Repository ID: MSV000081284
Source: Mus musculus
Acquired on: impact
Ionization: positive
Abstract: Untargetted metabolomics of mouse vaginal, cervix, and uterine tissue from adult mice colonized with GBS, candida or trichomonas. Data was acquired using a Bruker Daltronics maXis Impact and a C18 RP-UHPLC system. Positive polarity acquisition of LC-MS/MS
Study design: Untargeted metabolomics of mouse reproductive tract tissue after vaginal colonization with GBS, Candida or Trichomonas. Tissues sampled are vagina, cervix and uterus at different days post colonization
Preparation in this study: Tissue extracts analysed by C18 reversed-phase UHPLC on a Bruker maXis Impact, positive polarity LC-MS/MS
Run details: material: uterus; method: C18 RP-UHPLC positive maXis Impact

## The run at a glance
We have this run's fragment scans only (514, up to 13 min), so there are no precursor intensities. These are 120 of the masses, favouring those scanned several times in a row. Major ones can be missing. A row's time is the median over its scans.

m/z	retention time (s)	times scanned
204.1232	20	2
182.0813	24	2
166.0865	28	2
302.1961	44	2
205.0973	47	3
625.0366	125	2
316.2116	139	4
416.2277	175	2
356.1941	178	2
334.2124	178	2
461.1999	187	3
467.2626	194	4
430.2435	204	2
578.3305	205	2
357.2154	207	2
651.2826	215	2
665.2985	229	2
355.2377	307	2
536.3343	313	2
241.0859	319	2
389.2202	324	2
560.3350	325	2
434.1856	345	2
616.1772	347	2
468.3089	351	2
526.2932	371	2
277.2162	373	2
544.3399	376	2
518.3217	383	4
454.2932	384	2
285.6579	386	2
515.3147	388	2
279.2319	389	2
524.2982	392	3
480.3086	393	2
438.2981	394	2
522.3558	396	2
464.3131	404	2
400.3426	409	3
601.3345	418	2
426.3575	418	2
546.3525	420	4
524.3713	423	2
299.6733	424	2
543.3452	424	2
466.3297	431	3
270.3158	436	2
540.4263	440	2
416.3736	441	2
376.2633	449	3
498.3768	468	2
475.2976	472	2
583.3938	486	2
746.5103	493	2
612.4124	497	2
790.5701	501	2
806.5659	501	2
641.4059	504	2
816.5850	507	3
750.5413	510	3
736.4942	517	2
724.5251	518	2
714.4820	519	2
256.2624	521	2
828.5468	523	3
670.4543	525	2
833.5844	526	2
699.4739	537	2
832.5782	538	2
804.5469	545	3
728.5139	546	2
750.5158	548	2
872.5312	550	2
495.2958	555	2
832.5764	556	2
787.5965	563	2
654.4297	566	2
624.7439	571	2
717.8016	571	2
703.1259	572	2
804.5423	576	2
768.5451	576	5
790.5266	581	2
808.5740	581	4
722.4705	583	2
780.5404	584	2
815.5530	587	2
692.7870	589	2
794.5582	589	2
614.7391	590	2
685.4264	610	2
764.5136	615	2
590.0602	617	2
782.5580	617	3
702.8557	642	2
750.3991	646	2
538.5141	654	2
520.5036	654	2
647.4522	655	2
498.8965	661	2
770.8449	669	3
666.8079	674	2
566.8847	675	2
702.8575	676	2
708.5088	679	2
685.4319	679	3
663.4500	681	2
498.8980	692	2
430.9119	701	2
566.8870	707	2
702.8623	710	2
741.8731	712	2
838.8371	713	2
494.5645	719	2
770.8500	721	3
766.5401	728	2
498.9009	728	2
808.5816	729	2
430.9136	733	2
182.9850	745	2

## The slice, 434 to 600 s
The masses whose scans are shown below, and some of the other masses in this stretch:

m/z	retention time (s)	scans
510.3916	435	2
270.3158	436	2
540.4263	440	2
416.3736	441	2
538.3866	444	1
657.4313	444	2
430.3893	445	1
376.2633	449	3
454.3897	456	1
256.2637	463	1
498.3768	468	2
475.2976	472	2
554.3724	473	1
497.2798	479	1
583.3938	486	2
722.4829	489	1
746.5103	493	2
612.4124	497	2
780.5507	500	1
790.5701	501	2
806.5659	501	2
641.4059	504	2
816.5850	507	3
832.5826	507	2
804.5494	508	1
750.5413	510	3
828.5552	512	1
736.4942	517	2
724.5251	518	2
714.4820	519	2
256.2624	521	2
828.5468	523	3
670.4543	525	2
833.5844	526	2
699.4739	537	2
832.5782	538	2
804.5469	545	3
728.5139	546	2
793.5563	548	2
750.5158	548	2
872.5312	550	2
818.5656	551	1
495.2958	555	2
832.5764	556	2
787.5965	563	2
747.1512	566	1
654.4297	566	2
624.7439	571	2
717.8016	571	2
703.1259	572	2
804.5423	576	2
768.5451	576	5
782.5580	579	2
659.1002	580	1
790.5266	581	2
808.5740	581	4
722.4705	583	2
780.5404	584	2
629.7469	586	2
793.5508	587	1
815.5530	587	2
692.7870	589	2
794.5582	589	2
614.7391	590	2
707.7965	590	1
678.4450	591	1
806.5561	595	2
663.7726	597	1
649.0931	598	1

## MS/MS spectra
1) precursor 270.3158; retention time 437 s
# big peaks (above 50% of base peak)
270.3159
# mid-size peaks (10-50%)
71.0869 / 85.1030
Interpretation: Ion formula C18H40N+; adduct and structure open. A better scan would help confirm this.

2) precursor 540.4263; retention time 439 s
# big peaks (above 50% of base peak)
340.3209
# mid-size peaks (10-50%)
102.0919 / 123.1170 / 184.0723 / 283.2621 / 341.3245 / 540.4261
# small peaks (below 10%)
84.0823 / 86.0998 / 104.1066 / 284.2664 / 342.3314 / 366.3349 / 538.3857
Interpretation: Ion formula C31H58NO6+; adduct and structure open. A better scan would help confirm this.

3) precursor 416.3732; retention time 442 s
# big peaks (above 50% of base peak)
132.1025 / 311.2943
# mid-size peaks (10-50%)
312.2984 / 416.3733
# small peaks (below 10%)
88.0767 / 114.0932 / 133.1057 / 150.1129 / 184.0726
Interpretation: Tentative composition C24H50NO4+. Another ion of the same compound would help confirm this.

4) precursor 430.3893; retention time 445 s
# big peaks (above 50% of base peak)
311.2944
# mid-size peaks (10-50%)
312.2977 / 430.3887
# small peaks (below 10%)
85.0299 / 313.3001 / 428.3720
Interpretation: Tentative composition C25H52NO4+. A better scan would help confirm this.

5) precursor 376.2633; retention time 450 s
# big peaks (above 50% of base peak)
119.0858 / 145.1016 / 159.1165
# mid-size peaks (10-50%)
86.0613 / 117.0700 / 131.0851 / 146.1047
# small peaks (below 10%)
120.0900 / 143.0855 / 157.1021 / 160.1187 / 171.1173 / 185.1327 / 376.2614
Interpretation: Tentative composition C26H34NO+.

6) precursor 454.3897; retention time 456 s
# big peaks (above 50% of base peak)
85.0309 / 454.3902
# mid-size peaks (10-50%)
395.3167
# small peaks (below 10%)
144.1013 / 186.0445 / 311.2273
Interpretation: Ion formula C27H52NO4+; adduct and structure open. A better scan would help confirm this.

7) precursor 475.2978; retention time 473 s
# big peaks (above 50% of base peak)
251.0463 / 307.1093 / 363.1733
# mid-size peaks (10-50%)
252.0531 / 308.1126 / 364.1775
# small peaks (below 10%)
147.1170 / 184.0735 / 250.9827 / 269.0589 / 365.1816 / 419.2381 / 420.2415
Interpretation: Ion formula C28H44O4P+; adduct and structure open. A better scan would help confirm this.

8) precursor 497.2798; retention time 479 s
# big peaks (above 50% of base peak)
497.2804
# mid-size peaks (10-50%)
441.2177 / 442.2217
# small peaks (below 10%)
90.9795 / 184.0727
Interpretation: Likely formula C28H43O4P ([M+Na]+, ion C28H43NaO4P+). Another ion of the same compound would help confirm this.

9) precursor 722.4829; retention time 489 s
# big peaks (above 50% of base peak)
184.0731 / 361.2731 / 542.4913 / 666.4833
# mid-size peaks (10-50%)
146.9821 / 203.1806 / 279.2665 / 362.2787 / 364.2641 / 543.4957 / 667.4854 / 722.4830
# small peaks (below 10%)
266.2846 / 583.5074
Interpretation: Unassigned.

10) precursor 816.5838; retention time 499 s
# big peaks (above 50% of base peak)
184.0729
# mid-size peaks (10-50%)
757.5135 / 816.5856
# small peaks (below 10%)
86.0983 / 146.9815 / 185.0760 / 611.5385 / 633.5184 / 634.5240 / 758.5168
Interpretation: Precursor loses C3H9N to 757.5135. Tentative composition C46H84NNaO7P+. A better scan would help confirm this.

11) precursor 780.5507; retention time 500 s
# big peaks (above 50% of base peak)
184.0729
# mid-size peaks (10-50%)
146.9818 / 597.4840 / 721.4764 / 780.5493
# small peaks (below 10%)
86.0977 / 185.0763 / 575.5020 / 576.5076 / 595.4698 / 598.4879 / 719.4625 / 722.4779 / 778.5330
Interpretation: Tentative composition C42H80NNaO8P+.

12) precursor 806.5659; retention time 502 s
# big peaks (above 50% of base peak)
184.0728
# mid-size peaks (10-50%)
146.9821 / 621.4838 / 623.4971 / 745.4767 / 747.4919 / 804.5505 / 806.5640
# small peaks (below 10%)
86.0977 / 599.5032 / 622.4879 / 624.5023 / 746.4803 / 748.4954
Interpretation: Ion formula C46H81NO8P+; adduct and structure open. A better scan would help confirm this.

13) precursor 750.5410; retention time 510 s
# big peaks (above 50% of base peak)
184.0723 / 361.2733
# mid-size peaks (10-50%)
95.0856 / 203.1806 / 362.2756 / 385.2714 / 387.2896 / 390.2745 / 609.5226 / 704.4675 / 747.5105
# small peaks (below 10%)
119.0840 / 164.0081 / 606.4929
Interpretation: Precursor loses C2H8NO4P to 609.5226. Ion formula C43H77NO7P+; adduct and structure open. A better scan would help confirm this.

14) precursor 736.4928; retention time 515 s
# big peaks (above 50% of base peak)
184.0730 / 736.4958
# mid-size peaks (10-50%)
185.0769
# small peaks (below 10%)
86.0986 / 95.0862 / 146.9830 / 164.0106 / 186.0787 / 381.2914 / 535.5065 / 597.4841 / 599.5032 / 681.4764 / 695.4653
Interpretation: Tentative composition C41H71NO8P+. A better scan would help confirm this.

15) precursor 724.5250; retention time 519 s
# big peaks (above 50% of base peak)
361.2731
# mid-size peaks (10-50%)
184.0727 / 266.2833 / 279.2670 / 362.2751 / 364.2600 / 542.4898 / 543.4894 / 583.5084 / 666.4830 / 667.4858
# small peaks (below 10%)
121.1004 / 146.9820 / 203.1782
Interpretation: Precursor loses C2H8NO4P to 583.5084. Tentative composition C41H75NO7P+. A better scan would help confirm this.

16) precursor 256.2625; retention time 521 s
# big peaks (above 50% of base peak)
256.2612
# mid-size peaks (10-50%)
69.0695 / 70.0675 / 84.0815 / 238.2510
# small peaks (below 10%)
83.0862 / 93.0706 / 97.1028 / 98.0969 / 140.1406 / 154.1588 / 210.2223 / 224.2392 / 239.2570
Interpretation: Precursor loses C2H6O to 210.2223. Low-mass fragments fit 98.0969 C6H12N+, 84.0815 C5H10N+, 83.0862 C6H11+. Possible markers: 84.0815 (lysine or pipecolate immonium).

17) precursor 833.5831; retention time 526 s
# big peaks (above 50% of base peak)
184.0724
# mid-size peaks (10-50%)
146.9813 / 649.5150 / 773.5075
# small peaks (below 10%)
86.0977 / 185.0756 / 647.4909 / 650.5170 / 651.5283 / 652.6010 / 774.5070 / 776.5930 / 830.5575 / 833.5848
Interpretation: Tentative composition C47H82N2O8P+. Another ion of the same compound would help confirm this.

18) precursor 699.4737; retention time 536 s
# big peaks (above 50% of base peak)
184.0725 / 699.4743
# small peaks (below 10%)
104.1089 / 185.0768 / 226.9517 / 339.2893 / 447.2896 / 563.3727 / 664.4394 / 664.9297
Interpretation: Tentative composition C37H68N2O8P+. A better scan would help confirm this.

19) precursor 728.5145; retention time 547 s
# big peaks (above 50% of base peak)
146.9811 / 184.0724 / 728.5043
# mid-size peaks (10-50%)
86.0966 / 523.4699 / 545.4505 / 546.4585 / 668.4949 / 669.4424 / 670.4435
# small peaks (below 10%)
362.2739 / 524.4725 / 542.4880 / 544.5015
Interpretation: Precursor loses C3H9N to 669.4424, C2H4O2 to 668.4949. Low-mass fragments fit 86.0966 C5H12N+.

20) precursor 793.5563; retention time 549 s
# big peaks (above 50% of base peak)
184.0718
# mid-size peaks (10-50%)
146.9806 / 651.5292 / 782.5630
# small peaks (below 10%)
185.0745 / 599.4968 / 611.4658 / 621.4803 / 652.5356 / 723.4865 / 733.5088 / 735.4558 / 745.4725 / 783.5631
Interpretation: Tentative composition C45H79NO8P+. What was isolated is the M+1 isotope of that ion.

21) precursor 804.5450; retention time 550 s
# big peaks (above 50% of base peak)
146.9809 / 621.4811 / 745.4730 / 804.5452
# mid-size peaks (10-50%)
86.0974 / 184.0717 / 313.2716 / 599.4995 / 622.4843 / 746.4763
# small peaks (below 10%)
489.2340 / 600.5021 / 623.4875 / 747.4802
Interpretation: Precursor loses C3H9N to 745.4730. Low-mass fragments fit 86.0974 C5H12N+.

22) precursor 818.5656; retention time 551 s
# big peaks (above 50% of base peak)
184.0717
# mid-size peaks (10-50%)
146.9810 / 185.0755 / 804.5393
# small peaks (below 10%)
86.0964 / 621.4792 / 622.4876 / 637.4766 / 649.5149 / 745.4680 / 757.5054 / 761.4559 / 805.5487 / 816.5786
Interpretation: Tentative composition C45H82NNaO8P+. A better scan would help confirm this.

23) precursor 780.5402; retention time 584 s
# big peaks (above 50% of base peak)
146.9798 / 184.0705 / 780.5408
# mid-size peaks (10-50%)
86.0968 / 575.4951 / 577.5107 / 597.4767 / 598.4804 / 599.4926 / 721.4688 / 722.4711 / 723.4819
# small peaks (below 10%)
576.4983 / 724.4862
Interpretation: Precursor loses C3H9N to 721.4688. Low-mass fragments fit 86.0968 C5H12N+.

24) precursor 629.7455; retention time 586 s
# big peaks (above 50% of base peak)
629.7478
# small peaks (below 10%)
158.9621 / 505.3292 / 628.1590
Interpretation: Likely inorganic or metal-containing ion. A better scan would help confirm this.

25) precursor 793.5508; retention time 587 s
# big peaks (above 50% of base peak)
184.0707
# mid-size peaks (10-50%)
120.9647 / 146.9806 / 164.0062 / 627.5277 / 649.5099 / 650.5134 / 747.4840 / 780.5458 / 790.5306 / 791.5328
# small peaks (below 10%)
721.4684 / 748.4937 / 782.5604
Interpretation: Tentative composition C44H78N2O8P+. Another ion of the same compound would help confirm this.

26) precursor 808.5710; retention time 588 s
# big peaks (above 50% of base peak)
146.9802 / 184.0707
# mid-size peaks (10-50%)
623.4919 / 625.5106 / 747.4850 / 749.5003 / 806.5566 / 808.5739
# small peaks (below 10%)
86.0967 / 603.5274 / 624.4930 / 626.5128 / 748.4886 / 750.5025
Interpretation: Precursor loses C3H9N to 749.5003. Low-mass fragments fit 86.0967 C5H12N+.

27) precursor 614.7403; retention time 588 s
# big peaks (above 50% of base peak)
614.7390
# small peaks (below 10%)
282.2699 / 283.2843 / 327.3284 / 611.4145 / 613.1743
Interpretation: Likely inorganic or metal-containing ion. A better scan would help confirm this.

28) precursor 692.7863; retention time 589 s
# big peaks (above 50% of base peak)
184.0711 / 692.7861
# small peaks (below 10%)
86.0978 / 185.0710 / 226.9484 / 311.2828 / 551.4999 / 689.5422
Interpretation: Likely inorganic or metal-containing ion. A better scan would help confirm this.

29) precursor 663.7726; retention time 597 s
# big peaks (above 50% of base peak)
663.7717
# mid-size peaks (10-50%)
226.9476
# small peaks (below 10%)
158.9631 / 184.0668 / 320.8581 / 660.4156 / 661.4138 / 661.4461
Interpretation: Likely inorganic or metal-containing ion. A better scan would help confirm this.

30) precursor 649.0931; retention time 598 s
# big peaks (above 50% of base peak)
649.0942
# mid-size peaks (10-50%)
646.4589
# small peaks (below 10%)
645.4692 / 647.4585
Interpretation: Likely inorganic or metal-containing ion. A better scan would help confirm this.

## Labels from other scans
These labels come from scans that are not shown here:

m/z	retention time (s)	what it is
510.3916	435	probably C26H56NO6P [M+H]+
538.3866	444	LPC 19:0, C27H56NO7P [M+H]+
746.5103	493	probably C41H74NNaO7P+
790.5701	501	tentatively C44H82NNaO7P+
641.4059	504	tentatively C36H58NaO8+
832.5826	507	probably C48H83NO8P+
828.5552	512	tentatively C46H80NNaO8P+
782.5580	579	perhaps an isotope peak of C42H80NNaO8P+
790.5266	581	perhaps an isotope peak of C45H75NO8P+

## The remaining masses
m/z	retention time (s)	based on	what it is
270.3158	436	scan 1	probably C18H40N+
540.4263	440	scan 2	probably C31H58NO6+
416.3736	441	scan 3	tentatively C24H50NO4+
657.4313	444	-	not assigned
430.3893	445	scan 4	tentatively C25H52NO4+
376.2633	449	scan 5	tentatively C26H34NO+
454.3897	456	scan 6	probably C27H52NO4+
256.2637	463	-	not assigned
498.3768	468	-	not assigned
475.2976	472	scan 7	probably C28H44O4P+
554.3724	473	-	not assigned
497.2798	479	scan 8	probably C28H43O4P [M+Na]+
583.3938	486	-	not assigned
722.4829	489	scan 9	not assigned
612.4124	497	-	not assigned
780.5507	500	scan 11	tentatively C42H80NNaO8P+
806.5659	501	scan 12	probably C46H81NO8P+
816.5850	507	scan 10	tentatively C46H84NNaO7P+
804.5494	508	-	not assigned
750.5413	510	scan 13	probably C43H77NO7P+
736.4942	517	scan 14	tentatively C41H71NO8P+
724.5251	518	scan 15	tentatively C41H75NO7P+
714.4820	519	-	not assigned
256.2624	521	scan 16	not assigned
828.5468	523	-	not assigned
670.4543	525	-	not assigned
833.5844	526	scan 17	tentatively C47H82N2O8P+
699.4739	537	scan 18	tentatively C37H68N2O8P+
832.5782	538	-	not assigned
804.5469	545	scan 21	not assigned
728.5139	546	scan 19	not assigned
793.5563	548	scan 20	perhaps an isotope peak of C45H79NO8P+
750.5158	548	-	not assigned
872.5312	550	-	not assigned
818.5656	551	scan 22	tentatively C45H82NNaO8P+
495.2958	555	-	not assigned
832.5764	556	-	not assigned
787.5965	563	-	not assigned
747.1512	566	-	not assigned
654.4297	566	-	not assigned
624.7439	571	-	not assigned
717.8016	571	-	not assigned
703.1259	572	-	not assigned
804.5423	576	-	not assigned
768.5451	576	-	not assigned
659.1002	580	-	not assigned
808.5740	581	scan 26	not assigned
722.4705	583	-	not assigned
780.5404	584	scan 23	not assigned
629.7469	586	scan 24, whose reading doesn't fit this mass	not assigned
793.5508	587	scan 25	tentatively C44H78N2O8P+
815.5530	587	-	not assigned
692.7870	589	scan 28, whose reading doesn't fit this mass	not assigned
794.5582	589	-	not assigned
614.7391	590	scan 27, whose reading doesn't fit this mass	not assigned
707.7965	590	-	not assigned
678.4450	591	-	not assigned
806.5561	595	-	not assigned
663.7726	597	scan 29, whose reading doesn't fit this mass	not assigned
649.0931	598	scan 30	probably an inorganic or metal-containing ion